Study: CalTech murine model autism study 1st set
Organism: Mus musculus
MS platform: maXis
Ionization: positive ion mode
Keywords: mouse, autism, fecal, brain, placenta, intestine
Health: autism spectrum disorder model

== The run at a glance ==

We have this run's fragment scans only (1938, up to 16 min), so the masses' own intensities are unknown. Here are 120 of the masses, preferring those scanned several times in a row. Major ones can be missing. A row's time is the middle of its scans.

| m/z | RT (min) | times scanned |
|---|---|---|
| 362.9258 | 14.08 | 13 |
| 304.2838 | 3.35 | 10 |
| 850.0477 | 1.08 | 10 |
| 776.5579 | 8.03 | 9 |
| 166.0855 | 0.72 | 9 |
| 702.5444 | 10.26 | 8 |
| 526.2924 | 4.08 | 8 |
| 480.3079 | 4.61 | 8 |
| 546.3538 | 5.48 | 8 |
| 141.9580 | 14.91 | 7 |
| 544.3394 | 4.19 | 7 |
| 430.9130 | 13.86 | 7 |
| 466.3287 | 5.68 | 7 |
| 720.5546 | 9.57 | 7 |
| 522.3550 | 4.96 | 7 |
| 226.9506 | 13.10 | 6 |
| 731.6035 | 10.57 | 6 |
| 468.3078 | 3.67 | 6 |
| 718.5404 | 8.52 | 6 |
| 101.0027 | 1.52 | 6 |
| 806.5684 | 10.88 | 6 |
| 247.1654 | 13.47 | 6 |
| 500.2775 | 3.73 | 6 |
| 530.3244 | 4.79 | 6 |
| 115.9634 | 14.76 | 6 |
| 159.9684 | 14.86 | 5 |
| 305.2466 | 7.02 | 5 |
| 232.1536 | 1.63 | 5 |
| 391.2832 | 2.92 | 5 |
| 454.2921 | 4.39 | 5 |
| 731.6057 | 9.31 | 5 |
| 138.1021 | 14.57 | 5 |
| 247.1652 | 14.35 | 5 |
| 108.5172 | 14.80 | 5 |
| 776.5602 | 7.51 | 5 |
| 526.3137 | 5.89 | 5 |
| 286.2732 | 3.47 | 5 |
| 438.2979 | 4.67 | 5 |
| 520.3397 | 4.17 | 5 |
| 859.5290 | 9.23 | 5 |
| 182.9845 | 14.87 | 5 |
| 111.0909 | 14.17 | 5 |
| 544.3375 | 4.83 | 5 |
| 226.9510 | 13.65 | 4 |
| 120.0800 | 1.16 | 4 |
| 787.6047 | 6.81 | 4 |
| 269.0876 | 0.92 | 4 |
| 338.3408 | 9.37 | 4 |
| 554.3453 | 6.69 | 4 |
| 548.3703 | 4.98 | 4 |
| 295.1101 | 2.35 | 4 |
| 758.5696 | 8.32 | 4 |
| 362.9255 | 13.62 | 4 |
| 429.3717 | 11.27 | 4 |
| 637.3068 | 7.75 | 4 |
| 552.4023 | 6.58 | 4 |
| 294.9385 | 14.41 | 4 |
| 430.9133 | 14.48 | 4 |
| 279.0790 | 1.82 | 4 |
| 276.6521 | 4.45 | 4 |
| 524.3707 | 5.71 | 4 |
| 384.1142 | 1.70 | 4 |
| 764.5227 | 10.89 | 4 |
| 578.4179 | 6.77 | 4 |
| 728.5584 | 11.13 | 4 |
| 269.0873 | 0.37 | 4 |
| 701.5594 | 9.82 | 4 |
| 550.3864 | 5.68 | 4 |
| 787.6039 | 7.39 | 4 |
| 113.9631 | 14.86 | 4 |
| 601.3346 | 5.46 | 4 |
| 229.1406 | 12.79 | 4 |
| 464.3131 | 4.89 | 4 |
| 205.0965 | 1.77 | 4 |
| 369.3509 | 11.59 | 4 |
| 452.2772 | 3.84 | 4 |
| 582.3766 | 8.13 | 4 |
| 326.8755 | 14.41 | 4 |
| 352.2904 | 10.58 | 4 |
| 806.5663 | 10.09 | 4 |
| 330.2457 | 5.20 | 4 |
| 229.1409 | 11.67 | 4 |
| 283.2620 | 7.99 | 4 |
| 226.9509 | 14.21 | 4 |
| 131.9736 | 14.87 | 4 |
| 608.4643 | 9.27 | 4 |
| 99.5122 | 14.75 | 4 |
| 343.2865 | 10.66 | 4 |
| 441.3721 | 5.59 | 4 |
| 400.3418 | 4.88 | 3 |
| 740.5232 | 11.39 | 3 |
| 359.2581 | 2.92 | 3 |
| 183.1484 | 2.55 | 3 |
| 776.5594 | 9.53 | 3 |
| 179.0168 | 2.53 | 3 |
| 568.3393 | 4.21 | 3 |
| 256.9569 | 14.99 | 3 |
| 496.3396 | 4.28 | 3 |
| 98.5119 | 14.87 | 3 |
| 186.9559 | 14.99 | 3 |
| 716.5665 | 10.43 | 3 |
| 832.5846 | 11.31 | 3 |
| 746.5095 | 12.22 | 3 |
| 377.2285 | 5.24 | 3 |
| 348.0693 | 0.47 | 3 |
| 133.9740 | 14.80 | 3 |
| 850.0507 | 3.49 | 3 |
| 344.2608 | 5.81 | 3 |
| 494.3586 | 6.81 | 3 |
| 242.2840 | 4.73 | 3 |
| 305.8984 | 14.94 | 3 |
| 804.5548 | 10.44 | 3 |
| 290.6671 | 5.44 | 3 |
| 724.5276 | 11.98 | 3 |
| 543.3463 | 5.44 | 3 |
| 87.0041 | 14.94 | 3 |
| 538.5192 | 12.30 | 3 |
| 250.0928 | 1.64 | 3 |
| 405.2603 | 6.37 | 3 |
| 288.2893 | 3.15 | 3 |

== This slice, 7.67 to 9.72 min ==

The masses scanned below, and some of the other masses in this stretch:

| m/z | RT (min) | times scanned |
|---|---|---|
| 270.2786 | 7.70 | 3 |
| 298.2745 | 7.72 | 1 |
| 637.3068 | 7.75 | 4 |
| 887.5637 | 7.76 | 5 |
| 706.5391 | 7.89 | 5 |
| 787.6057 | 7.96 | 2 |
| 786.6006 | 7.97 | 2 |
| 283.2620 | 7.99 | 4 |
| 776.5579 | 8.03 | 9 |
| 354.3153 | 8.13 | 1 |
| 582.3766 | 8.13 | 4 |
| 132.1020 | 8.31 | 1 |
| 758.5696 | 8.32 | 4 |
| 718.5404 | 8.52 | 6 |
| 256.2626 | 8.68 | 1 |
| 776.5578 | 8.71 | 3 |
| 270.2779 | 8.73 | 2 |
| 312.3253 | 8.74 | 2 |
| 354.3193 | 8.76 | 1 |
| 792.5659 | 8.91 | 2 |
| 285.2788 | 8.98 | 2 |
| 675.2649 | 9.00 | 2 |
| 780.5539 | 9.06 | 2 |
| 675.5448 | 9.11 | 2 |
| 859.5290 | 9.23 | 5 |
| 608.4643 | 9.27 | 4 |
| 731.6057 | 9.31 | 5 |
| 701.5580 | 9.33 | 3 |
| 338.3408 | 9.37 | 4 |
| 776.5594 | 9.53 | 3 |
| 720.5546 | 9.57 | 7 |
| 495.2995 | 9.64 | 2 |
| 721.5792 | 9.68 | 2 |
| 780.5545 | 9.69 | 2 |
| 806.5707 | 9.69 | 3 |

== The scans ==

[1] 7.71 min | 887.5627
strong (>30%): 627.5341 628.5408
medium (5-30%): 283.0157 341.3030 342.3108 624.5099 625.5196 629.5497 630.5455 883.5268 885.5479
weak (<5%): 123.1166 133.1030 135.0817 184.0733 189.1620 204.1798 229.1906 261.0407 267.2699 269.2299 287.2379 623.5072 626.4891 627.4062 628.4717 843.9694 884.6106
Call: C47H84O13P+; most likely C47H83O13P as [M+H]+. No structure assigned. Estimated probability 0.94.
Assigned peaks:
  629.5497 = C41H73O4+
  628.5408 = C41H72O4+•
  627.5341 = C41H71O4+
  627.4062 = C34H59O10+
  625.5196 = C41H69O4+
  341.3030 = C21H41O3+
  283.0157 = C15H8O4P+

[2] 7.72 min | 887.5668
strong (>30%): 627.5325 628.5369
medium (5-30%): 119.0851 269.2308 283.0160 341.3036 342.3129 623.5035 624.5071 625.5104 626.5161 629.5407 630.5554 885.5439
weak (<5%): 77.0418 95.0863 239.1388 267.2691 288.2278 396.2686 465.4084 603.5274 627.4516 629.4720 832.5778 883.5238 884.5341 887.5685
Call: C47H84O13P+; most likely C47H83O13P as [M+H]+. No structure assigned. Estimated probability 0.94.
Assigned peaks:
  887.5685 = C47H84O13P+ precursor
  627.5325 = C41H71O4+
  341.3036 = C21H41O3+
  283.0160 = C15H8O4P+
  119.0851 = C9H11+
  95.0863 = C7H11+

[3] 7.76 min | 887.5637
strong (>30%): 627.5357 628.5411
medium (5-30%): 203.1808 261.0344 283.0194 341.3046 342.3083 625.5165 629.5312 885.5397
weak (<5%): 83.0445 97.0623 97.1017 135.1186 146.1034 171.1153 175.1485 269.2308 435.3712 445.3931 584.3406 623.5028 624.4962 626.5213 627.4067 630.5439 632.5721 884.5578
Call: C47H84O13P+; most likely C47H83O13P as [M+H]+. No structure assigned. Estimated probability 0.91. Class: Glycerophospholipids.
Assigned peaks:
  627.5357 = C41H71O4+
  341.3046 = C21H41O3+
  283.0194 = C8H12O9P+

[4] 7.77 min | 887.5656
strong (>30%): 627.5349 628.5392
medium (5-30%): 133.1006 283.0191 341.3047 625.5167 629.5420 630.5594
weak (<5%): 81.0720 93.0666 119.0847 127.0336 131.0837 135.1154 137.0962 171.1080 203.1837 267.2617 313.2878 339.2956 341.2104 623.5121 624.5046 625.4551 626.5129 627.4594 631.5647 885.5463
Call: C47H84O13P+; most likely C47H83O13P as [M+H]+. No structure assigned. Estimated probability 0.94.
Assigned peaks:
  631.5647 = C41H75O4+
  627.5349 = C41H71O4+
  341.3047 = C21H41O3+
  283.0191 = C8H12O9P+
  133.1006 = C10H13+

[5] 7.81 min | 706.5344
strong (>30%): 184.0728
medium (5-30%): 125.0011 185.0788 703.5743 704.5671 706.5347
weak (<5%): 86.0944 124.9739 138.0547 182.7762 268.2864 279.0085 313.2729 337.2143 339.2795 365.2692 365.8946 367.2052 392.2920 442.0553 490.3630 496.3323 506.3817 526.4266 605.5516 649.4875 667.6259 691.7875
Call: Level 3: PC 30:0 | C38H76NO8P | [M+H]+.
Assigned peaks:
  706.5347 = C38H77NO8P+ precursor
  184.0728 = C5H15NO4P+

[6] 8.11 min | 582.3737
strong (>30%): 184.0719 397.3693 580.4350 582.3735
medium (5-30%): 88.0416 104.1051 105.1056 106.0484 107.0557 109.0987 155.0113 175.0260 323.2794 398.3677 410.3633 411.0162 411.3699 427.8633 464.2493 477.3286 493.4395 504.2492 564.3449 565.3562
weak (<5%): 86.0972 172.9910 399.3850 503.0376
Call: A weak lead: LPS 22:0, C28H56NO9P, [M+H]+. Estimated probability 0.68.
Assigned peaks:
  582.3735 = C28H57NO9P+ precursor
  410.3633 = C25H48NO3+ (loss of C3H9O6P)
  399.3850 = C25H51O3+ (loss of C3H6NO6P)
  397.3693 = C25H49O3+ (loss of C3H8NO6P)
  184.0719 = C5H15NO4P+
  106.0484 = C3H8NO3+
  86.0972 = C5H12N+

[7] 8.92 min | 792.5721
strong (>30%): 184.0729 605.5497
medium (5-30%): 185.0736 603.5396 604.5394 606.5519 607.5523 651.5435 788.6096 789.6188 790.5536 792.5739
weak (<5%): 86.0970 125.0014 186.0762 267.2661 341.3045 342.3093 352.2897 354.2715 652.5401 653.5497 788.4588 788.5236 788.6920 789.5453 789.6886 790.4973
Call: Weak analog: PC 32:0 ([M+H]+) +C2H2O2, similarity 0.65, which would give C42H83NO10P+.

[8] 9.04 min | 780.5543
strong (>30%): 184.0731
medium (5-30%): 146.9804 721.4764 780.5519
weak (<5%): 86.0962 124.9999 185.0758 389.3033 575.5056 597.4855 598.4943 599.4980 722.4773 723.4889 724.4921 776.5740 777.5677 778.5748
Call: Best ion formula, uncertain: C42H80NNaO8P+. Estimated probability 0.62. Class: Glycerophospholipids.
Assigned peaks:
  780.5519 = C42H80NNaO8P+ precursor
  721.4764 = C39H71NaO8P+ (loss of C3H9N)
  146.9804 = C2H5NaO4P+

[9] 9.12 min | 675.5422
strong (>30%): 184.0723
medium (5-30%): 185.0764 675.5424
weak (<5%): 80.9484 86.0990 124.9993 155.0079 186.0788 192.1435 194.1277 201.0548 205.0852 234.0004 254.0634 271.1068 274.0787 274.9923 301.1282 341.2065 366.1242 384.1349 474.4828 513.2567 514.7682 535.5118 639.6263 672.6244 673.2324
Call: Fragments are those of a sphingomyelin. Mass fits SM 32:1;O2, C37H75N2O6P, as [M+H]+.
Assigned peaks:
  675.5424 = C37H76N2O6P+ precursor
  184.0723 = C5H15NO4P+

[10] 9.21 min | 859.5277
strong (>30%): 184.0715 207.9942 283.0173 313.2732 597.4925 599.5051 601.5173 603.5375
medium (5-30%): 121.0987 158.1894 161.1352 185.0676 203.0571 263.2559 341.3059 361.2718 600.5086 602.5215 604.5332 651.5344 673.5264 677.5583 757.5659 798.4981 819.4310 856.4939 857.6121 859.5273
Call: Small ions: 158.1894 C10H24N+.

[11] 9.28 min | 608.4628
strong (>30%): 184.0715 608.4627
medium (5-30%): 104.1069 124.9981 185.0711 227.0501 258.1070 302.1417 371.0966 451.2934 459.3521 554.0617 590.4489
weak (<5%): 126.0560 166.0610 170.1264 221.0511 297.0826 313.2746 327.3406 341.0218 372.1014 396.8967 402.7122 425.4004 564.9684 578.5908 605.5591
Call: Fragments are those of a lysophosphatidylcholine. Mass fits LPC 24:0, C32H66NO7P, as [M+H]+.
Assigned peaks:
  608.4627 = C32H67NO7P+ precursor
  590.4489 = C32H65NO6P+ (loss of H2O)
  313.2746 = C19H37O3+
  184.0715 = C5H15NO4P+
  166.0610 = C5H13NO3P+
  104.1069 = C5H14NO+

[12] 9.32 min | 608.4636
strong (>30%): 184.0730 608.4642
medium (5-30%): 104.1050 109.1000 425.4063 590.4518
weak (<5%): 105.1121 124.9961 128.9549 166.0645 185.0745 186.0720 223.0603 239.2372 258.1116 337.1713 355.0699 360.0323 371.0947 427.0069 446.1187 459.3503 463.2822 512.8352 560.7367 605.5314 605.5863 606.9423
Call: A weak lead: LPC 24:0, C32H66NO7P, [M+H]+. Estimated probability 0.52.
Assigned peaks:
  608.4642 = C32H67NO7P+ precursor
  590.4518 = C32H65NO6P+ (loss of H2O)
  239.2372 = C16H31O+
  184.0730 = C5H15NO4P+
  166.0645 = C12H8N+
  109.1000 = C8H13+

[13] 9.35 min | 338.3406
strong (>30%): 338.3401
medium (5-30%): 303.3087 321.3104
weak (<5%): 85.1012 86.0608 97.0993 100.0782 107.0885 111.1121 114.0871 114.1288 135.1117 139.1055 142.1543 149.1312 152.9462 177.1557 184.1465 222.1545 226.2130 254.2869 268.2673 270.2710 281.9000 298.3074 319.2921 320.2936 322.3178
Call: Best ion formula, uncertain: C22H44NO+.

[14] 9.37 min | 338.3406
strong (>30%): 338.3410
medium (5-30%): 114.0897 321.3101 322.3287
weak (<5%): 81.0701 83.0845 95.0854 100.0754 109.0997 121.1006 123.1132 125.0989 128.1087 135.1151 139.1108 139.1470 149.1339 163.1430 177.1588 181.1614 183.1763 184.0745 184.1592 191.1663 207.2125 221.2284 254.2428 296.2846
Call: The ion is C22H44NO+.

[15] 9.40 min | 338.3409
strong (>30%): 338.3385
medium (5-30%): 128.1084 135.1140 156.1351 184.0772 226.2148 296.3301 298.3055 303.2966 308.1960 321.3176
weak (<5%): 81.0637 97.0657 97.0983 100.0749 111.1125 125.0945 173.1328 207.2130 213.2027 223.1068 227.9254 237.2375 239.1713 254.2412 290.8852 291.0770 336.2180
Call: Losses from the precursor: C2H2O to 296.3301. Small ions: 97.0657 C6H9O+.

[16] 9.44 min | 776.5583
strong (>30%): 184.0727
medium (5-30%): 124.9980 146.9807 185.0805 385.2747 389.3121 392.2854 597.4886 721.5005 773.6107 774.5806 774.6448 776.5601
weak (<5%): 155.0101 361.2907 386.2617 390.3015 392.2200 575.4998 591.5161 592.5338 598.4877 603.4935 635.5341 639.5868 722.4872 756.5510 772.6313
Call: Best ion formula, uncertain: C45H79NO7P+.
Assigned peaks:
  776.5601 = C45H79NO7P+ precursor
  575.4998 = C37H67O4+
  390.3015 = C24H40NO3+
  185.0805 = C9H13O4+
  184.0727 = C5H15NO4P+

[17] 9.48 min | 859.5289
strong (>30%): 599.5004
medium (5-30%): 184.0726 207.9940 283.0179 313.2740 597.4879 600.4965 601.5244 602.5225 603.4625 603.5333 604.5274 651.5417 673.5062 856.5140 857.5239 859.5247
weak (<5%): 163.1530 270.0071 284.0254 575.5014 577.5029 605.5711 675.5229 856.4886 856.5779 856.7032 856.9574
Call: C45H80O13P+; most likely C45H79O13P as [M+H]+. No structure assigned. Estimated probability 0.75.
Assigned peaks:
  859.5247 = C45H80O13P+ precursor
  673.5062 = C41H69O7+ (loss of C4H11O6P)
  603.5333 = C39H71O4+
  603.4625 = C37H63O6+
  599.5004 = C39H67O4+
  577.5029 = C33H69O7+
  575.5014 = C37H67O4+
  313.2740 = C19H37O3+

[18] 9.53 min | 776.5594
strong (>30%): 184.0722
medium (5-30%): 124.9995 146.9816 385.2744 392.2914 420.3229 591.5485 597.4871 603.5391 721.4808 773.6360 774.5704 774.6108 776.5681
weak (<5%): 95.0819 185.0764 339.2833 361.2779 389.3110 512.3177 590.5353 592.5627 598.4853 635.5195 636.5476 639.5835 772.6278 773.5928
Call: Probably PE O-40:7, C45H78NO7P, as [M+H]+. Estimated probability 0.75.
Assigned peaks:
  636.5476 = C39H75NO3P+ (loss of C6H4O4)
  385.2744 = C25H37O3+
  184.0722 = C5H15NO4P+
  124.9995 = C2H6O4P+

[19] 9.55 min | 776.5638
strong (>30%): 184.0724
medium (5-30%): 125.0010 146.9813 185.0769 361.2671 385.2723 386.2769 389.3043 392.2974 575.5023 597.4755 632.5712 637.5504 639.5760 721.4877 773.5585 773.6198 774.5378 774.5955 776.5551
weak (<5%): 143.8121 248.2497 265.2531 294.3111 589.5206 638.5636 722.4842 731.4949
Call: A weak lead: PE O-40:7, C45H78NO7P, [M+H]+. A better scan would help confirm this. Estimated probability 0.69.
Assigned peaks:
  776.5551 = C45H79NO7P+ precursor
  731.4949 = C43H72O7P+ (loss of C2H7N)
  637.5504 = C43H73O3+ (loss of C2H6NO4P)
  575.5023 = C37H67O4+
  389.3043 = C25H41O3+
  184.0724 = C5H15NO4P+

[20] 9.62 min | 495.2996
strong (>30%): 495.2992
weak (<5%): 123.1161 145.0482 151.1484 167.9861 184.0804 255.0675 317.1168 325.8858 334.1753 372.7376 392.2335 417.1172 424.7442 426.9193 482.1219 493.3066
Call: Best ion formula, uncertain: C29H45NaO3P+. Another ion of the same compound would help confirm this.

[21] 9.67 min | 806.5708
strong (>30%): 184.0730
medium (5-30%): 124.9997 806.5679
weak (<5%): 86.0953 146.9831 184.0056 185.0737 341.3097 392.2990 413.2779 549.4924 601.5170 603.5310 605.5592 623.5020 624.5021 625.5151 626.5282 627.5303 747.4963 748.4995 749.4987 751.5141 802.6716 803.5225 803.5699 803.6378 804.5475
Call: C46H81NO8P+; most likely C46H80NO8P as [M+H]+. No structure assigned. Estimated probability 0.88. Class: Glycerophospholipids. A better scan would help confirm this.
Assigned peaks:
  806.5679 = C46H81NO8P+ precursor
  627.5303 = C41H71O4+ (loss of C5H10NO4P)
  184.0730 = C5H15NO4P+
  124.9997 = C2H6O4P+

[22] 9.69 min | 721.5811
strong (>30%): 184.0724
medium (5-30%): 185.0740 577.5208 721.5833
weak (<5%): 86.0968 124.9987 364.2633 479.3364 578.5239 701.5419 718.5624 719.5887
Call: C39H82N2O7P+; most likely C39H81N2O7P as [M+H]+. No structure assigned. Estimated probability 0.84.
Assigned peaks:
  721.5833 = C39H82N2O7P+ precursor
  578.5239 = C33H73NO4P+ (loss of C6H9NO3)
  184.0724 = C5H15NO4P+

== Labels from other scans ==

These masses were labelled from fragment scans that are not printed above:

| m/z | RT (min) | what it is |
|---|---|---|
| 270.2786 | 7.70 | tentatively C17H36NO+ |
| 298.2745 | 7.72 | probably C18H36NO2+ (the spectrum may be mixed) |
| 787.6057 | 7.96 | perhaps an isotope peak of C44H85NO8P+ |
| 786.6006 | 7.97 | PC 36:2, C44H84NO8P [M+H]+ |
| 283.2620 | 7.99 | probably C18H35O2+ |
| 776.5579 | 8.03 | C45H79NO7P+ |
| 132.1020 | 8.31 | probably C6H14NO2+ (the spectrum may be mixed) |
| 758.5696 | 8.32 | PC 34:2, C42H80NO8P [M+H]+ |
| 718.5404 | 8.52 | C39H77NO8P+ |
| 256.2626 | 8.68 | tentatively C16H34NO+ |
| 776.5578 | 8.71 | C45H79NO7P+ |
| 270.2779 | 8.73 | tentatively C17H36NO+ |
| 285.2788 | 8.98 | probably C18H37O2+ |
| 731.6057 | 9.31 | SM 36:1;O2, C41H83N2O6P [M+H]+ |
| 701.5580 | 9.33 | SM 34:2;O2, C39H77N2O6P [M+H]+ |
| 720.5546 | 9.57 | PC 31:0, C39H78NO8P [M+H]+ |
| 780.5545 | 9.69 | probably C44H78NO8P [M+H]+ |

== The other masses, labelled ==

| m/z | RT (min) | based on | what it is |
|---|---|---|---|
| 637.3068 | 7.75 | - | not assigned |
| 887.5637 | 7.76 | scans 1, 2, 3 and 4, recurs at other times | probably C47H83O13P [M+H]+ (perhaps background, or a peak's tail) |
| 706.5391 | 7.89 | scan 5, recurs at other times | PC 30:0, C38H76NO8P [M+H]+ (perhaps background, or a peak's tail) |
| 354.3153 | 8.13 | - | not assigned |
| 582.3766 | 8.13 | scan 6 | tentatively LPS 22:0, C28H56NO9P [M+H]+ |
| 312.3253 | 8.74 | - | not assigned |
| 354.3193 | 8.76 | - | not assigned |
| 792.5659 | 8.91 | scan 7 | not assigned |
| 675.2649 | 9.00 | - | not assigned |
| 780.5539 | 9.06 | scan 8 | tentatively C42H80NNaO8P+ |
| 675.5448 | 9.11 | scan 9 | SM 32:1;O2, C37H75N2O6P [M+H]+ |
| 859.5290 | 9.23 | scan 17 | probably C45H79O13P [M+H]+ |
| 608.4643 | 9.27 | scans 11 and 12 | LPC 24:0, C32H66NO7P [M+H]+ |
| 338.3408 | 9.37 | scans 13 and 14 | tentatively C22H44NO+ |
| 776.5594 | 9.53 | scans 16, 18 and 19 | likely PE O-40:7, C45H78NO7P [M+H]+ |
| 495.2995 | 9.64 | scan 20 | tentatively C29H45NaO3P+ |
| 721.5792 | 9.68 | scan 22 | probably C39H81N2O7P [M+H]+ |
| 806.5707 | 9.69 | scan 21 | probably C46H80NO8P [M+H]+ |